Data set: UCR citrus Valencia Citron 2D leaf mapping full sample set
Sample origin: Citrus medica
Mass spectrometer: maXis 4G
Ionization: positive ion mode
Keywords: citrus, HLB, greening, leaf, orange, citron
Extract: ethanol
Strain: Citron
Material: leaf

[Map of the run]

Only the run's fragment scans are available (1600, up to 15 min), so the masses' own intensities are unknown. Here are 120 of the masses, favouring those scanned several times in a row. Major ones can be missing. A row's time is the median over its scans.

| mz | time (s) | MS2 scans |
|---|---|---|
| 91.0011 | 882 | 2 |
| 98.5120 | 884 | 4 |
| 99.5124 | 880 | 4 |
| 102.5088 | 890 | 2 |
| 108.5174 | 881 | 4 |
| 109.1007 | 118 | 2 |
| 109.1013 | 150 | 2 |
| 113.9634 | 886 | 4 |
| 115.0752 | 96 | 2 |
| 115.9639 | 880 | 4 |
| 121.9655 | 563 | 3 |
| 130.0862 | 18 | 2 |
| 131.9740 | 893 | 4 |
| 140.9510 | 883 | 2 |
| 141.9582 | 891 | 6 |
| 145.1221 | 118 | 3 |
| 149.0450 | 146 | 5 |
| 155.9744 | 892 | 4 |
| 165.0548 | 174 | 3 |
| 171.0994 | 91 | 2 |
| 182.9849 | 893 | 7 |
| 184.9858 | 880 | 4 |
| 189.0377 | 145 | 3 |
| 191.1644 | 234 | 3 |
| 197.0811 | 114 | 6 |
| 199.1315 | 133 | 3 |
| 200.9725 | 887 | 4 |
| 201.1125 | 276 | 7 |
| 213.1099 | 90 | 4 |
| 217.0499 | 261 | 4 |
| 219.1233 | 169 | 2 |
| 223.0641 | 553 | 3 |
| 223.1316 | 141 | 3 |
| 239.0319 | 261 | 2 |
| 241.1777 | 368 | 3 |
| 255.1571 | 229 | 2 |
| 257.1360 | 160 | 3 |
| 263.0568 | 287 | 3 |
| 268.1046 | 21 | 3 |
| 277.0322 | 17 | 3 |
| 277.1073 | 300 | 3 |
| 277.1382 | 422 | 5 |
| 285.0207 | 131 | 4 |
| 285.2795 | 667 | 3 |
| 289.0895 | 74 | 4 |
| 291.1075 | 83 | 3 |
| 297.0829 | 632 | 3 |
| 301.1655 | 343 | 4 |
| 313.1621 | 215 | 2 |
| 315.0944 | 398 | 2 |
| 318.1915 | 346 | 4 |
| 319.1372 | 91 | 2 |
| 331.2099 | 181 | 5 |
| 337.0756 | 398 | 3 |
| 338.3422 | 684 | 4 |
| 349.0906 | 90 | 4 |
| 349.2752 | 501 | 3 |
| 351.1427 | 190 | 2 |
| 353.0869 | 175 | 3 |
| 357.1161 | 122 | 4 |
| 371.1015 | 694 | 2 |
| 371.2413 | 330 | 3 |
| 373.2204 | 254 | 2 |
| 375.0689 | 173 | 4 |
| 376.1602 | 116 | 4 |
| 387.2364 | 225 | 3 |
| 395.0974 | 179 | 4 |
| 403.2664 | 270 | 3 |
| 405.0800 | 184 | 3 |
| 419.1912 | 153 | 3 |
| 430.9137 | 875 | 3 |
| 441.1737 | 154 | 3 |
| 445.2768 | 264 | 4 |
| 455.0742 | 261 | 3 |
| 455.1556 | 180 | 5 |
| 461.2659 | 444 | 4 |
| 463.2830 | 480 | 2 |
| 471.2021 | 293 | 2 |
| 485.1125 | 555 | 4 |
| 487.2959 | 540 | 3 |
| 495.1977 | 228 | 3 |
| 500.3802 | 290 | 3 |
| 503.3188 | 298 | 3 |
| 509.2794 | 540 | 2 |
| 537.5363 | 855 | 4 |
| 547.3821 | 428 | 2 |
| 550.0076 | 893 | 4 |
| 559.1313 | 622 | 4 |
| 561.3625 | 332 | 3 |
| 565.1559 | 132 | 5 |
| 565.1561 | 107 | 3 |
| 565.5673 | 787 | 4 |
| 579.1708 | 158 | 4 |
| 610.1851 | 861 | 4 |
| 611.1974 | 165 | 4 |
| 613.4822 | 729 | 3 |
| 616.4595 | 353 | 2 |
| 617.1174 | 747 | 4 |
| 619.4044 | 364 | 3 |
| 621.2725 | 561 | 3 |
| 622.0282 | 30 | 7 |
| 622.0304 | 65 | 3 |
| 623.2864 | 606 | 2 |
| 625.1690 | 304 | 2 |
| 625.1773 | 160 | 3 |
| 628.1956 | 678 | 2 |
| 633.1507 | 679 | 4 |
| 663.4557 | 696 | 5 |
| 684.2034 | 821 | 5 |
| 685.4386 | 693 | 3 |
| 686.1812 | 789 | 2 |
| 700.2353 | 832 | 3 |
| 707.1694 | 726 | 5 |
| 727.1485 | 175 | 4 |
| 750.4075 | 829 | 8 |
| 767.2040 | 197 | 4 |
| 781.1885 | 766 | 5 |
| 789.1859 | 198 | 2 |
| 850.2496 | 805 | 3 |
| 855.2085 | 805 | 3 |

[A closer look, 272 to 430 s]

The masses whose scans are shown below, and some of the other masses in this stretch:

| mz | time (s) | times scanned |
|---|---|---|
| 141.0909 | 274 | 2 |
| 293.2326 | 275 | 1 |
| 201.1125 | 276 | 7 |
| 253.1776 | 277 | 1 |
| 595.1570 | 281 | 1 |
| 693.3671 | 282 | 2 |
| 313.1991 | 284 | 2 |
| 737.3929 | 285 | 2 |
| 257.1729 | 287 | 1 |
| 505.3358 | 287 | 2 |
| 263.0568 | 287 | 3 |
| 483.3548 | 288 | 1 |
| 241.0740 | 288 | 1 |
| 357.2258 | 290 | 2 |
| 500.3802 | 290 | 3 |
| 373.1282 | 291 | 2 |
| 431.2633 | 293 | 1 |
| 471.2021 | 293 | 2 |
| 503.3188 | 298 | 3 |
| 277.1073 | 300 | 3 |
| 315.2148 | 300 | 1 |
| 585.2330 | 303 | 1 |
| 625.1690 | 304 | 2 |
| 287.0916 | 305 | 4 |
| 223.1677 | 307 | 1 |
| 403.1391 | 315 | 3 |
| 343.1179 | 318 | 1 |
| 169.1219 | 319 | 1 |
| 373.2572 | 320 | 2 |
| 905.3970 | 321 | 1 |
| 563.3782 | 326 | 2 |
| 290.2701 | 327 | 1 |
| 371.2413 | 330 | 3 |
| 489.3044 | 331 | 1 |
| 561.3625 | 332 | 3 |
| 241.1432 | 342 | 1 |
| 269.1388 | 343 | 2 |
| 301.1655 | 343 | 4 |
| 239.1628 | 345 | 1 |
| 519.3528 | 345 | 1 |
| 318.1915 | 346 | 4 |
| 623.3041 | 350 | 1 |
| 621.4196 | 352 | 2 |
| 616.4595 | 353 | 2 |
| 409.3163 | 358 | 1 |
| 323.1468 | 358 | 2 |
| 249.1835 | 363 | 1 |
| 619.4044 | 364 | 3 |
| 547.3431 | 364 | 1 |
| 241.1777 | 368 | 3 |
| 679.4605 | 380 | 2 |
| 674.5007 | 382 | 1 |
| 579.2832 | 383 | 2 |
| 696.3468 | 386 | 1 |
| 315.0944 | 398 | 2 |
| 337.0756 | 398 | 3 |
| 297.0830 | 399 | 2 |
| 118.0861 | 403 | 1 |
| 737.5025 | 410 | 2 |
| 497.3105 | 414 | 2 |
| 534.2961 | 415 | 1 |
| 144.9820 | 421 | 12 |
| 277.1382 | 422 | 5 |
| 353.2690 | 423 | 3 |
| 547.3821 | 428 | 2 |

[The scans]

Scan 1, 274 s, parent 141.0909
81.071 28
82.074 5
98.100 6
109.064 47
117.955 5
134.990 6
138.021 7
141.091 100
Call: The ion is C8H13O2+. A better scan would help confirm this. (p = 0.98).
Assigned peaks:
- 81.071 C6H9+
- 109.064 C7H9O+
- 141.091 precursor

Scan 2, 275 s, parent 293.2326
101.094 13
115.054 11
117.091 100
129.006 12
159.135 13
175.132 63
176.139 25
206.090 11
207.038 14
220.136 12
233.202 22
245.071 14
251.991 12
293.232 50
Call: Likely formula C15H32O5 ([M+H]+, ion C15H33O5+). (p = 0.91). Class: Organooxygen compounds. A better scan would help confirm this.
Possible structures for C15H32O5 [M+H]+ (probability):
- 13% CC(O)COC(C)COC(C)COC(C)COC(C)C
- 3% CC(C)OC(C)COC(C)COC(C)COC(C)CO
- 84% other
Assigned peaks:
- 117.091 C6H13O2+
- 175.132 C9H19O3+
- 293.232 precursor

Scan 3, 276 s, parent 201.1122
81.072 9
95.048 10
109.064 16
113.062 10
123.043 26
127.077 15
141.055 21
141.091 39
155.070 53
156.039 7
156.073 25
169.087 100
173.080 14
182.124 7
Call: The ion is C10H17O4+. A better scan would help confirm this. (p = 0.92).
Assigned peaks:
- 95.048 C6H7O+
- 109.064 C7H9O+
- 123.043 C7H7O2+
- 141.055 C7H9O3+
- 141.091 C8H13O2+
- 155.070 C8H11O3+
- 173.080 C8H13O4+

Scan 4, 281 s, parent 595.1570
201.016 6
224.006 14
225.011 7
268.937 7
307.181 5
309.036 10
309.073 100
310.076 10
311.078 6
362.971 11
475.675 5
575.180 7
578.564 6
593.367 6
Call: The ion is C32H28NaO10+. (p = 0.97) Class: Coumarins and derivatives.

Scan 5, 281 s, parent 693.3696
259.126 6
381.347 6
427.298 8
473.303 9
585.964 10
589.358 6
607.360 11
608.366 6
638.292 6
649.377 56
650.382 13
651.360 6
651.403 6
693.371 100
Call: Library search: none. Formula: undetermined. Losses from the precursor: C2H2O to 651.360, CO2 to 649.377.

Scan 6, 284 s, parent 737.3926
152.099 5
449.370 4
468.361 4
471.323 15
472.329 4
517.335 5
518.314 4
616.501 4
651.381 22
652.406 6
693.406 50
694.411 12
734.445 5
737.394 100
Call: Ion formula probably C43H53N4O7+. A better scan would help confirm this.

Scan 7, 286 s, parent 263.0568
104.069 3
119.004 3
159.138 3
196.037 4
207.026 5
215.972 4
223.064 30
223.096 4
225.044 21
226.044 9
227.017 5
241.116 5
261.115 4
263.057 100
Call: Likely siloxane background ion. A better scan would help confirm this. (p = 0.93)

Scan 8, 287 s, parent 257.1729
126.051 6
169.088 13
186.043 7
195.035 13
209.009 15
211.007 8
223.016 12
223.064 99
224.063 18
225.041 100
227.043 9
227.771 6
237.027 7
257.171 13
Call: Likely siloxane background ion. A better scan would help confirm this. (p = 0.93)

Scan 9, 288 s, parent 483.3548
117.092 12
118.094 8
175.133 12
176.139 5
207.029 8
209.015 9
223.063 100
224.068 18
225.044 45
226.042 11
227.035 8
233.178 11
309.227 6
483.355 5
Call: Likely siloxane background ion. (p = 0.95)

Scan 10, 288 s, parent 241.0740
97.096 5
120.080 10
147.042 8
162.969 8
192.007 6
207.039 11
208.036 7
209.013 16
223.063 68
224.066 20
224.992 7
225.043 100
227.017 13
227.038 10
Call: Likely siloxane background ion. A better scan would help confirm this. (p = 0.93)

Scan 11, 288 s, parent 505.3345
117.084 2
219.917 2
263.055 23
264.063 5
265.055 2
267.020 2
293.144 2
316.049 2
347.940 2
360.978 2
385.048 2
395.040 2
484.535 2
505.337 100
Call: Ion formula probably C24H50NaO9+. Another ion of the same compound would help confirm this.

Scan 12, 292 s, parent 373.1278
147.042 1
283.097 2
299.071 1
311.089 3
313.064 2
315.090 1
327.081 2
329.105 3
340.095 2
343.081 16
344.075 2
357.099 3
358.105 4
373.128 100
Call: Likely formula C20H20O7 ([M+H]+, ion C20H21O7+). (p = 0.83). Class: Flavonoids.
Assigned peaks:
- 283.097 C17H15O4+
- 311.089 C18H15O5+
- 343.081 C18H15O7+
- 373.128 precursor

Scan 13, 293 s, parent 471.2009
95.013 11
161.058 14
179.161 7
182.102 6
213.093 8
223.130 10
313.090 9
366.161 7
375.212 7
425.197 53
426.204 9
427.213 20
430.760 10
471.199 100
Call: Tentatively Limonin, CC1(C)OC2CC(=O)OCC23C1CC(=O)C1(C)C3CCC2(C)C(c3ccoc3)OC(=O)C3OC321 (C26H30O8, [M+H]+). (p = 0.63).
Possible structures for C26H30O8 [M+H]+ (probability):
- 63% Limonin, CC1(C)OC2CC(=O)OCC23C1CC(=O)C1(C)C3CCC2(C)C(c3ccoc3)OC(=O)C3OC321
- 11% CC1(C)OC2CCC(=O)OC23C1CC(=O)C1(C)C3CCC2(C)C(c3ccoc3)OC(=O)C3OC321
- 7% CC1(C)OC2CC(=O)OCC23C1C(=O)CC1(C)C3CCC2(C)C(c3ccoc3)OC(=O)C3OC321
- 5% CC1(O)CC2CC(=O)OCC23C1CC(=O)C1(C)C3CCC2(C)C(c3ccoc3)OC(=O)C3OC321
- 5% CC1(C)OC2CC(=O)OCC23C1CC(=O)C1(C)C3CCC2(C)C(c3ccco3)OC(=O)C3OC321
- 9% other
Assigned peaks:
- 95.013 C5H3O2+
- 161.058 C10H9O2+
- 313.090 C14H17O8+
- 425.197 C25H29O6+
- 427.213 C25H31O6+
- 471.199 precursor

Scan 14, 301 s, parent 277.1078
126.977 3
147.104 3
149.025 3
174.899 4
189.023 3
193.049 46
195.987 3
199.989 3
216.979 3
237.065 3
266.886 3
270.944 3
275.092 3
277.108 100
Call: Ion formula probably C15H17O5+. (p = 0.57).
Assigned peaks:
- 193.049 C10H9O4+
- 277.108 precursor

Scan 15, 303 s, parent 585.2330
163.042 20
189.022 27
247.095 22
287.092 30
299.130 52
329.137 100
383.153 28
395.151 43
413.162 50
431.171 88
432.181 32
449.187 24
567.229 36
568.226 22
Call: Ion formula probably C31H37O11+. (p = 0.57).
Assigned peaks:
- 247.095 C14H15O4+
- 287.092 C16H15O5+
- 299.130 C11H23O9+
- 329.137 C19H21O5+
- 383.153 C15H27O11+
- 431.171 C23H27O8+

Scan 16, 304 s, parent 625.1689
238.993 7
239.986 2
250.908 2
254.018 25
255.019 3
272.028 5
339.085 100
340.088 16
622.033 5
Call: Likely formula C33H30O11 ([M+Na]+, ion C33H30NaO11+). (p = 0.70). Class: Coumarins and derivatives.
Possible structures for C33H30O11 [M+Na]+ (probability):
- 13% COc1c2c(c(OCC3OC3(C)C)c3occc13)OC1(C=C2)OC(COc2c3ccoc3cc3oc(=O)ccc23)C(C)(C)O1
- 7% C=C(C)C(COc1c2occc2c(OC)c2ccc(=O)oc12)OC(C)(C)C(O)COc1c2ccoc2cc2oc(=O)ccc12
- 3% COc1c2ccoc2c(OCC2OC3(C=Cc4cc5ccoc5c(OCC5OC5(C)C)c4O3)OC2(C)C)c2oc(=O)ccc12 (in silico)
- 77% other

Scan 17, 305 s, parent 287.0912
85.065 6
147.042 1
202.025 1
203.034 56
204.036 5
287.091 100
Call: Likely formula C16H14O5 ([M+H]+, ion C16H15O5+). (p = 0.90). Class: Coumarins and derivatives. A better scan would help confirm this.
Possible structures for C16H14O5 [M+H]+ (probability):
- 27% Oxypeucedanin, CC1(C)OC1COc1c2ccoc2cc2oc(=O)ccc12
- 6% Pabulenol, C=C(C)C(O)COc1c2ccoc2cc2oc(=O)ccc12
- 67% other
Assigned peaks:
- 85.065 C5H9O+
- 203.034 C11H7O4+
- 287.091 precursor

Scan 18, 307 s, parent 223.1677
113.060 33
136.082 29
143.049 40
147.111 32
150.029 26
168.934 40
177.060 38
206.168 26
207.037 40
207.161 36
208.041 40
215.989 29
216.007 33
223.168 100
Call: The ion is C12H24NaO2+. Another ion of the same compound would help confirm this. Some main peaks are unassigned, so the spectrum may be mixed.

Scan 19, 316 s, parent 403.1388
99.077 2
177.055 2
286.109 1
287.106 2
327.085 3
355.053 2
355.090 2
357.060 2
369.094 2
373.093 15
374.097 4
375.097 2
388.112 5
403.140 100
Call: Likely formula C21H22O8 ([M+H]+, ion C21H23O8+). (p = 0.84). Class: Flavonoids.
Assigned peaks:
- 177.055 C10H9O3+
- 287.106 C20H15O2+
- 327.085 C18H15O6+
- 369.094 C20H17O7+
- 373.093 C19H17O8+
- 403.140 precursor

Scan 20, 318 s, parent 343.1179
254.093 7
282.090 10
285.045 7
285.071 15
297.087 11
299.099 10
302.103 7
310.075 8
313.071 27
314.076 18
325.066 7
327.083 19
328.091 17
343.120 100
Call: Likely formula C19H18O6 ([M+H]+, ion C19H19O6+).

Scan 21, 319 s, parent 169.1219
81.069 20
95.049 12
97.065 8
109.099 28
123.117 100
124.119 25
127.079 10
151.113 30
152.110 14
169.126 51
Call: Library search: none. Formula: undetermined. Losses from the precursor: CH2O2 to 123.117.

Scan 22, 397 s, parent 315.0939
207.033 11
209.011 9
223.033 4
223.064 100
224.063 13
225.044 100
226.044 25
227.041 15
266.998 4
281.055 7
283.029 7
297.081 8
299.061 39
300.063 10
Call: Likely siloxane background ion. (p = 0.95)

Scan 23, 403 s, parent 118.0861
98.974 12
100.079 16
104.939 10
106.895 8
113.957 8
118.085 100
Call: The ion is C5H12NO2+.

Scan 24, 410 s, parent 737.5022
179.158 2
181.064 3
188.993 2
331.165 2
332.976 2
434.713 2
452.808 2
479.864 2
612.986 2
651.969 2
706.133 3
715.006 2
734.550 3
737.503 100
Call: Ion formula probably C36H74NaO13+. Another ion of the same compound would help confirm this.

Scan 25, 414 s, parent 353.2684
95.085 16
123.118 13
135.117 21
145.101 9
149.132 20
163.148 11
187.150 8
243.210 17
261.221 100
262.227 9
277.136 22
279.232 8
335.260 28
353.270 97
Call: The ion is C21H37O4+. (p = 1.00).
Assigned peaks:
- 95.085 C7H11+
- 135.117 C10H15+
- 145.101 C11H13+
- 149.132 C11H17+
- 163.148 C12H19+
- 243.210 C18H27+
- 261.221 C18H29O+
- 279.232 C18H31O2+
- 353.270 precursor

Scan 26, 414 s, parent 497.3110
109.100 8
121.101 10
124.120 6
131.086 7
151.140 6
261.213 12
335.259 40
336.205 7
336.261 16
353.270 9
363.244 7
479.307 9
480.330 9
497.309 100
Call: Ion formula probably C27H45O8+.

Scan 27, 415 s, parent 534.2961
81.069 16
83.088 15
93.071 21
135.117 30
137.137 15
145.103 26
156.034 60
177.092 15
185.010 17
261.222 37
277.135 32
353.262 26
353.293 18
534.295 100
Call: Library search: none. Formula: undetermined.

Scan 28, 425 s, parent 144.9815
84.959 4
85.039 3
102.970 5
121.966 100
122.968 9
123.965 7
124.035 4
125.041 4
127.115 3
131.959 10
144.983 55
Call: Likely inorganic or metal-containing ion. (p = 0.80)

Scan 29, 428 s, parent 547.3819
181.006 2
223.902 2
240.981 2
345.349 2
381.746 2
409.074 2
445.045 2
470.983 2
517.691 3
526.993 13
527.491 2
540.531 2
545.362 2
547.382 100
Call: Ion formula probably C27H56NaO9+. Another ion of the same compound would help confirm this.

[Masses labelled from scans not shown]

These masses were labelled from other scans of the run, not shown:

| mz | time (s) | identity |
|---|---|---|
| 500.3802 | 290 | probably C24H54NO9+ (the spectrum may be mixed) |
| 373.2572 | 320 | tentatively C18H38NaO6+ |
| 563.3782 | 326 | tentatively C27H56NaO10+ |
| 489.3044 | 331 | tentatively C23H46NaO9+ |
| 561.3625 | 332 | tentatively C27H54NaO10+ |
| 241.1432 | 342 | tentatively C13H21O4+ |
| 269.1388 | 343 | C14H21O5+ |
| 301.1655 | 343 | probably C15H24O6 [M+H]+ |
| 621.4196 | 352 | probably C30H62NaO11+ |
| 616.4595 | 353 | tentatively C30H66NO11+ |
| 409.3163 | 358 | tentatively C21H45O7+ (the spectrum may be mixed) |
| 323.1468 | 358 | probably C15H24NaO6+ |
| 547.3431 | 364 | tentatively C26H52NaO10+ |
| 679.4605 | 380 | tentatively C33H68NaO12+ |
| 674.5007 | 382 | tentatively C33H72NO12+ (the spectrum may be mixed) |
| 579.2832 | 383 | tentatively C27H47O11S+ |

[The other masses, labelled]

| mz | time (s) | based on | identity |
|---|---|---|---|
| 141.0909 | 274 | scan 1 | probably C8H13O2+ |
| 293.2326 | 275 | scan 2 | probably C15H32O5 [M+H]+ |
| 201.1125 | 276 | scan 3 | probably C10H17O4+ |
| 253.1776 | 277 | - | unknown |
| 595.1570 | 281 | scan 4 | C32H28NaO10+ |
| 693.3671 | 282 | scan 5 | unknown |
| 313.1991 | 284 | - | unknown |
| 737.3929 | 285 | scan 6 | tentatively C43H53N4O7+ |
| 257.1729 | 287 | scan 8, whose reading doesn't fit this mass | unknown |
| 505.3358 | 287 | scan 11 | tentatively C24H50NaO9+ |
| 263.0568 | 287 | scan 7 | probably a siloxane background ion |
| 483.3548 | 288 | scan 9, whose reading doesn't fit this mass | unknown |
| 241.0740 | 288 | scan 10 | probably a siloxane background ion |
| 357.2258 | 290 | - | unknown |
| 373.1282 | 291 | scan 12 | probably C20H20O7 [M+H]+ |
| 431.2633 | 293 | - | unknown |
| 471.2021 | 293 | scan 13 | tentatively Limonin, C26H30O8 [M+H]+ |
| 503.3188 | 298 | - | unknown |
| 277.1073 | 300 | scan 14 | tentatively C15H17O5+ |
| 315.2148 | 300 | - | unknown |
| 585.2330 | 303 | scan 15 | tentatively C31H37O11+ |
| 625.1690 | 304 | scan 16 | probably C33H30O11 [M+Na]+ |
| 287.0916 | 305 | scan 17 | probably C16H14O5 [M+H]+ |
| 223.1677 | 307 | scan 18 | probably C12H24NaO2+ (the spectrum may be mixed) |
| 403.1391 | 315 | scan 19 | probably C21H22O8 [M+H]+ |
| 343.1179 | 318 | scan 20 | probably C19H18O6 [M+H]+ |
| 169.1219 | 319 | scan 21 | unknown |
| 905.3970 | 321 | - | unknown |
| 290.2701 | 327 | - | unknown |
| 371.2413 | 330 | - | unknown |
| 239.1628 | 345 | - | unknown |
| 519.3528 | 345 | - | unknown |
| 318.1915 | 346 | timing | probably [M+NH4]+ of the molecule that gives 301.1655 (C15H24O6) |
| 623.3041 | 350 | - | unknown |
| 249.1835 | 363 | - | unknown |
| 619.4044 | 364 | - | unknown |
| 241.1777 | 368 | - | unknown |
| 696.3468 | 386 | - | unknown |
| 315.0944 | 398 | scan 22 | probably a siloxane background ion |
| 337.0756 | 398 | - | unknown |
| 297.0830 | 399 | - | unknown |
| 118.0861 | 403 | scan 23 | probably C5H12NO2+ |
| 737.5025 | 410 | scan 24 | tentatively C36H74NaO13+ |
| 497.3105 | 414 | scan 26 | tentatively C27H45O8+ |
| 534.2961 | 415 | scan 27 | unknown |
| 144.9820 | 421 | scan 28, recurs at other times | probably an inorganic or metal-containing ion (perhaps background, or a peak's tail) |
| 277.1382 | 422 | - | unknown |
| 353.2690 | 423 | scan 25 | C21H37O4+ |
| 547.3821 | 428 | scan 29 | tentatively C27H56NaO9+ |

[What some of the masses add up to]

- At 343 s, 2 masses probably come from one molecule, C15H24O6: 301.1655 [M+H]+ and 318.1915 [M+NH4]+.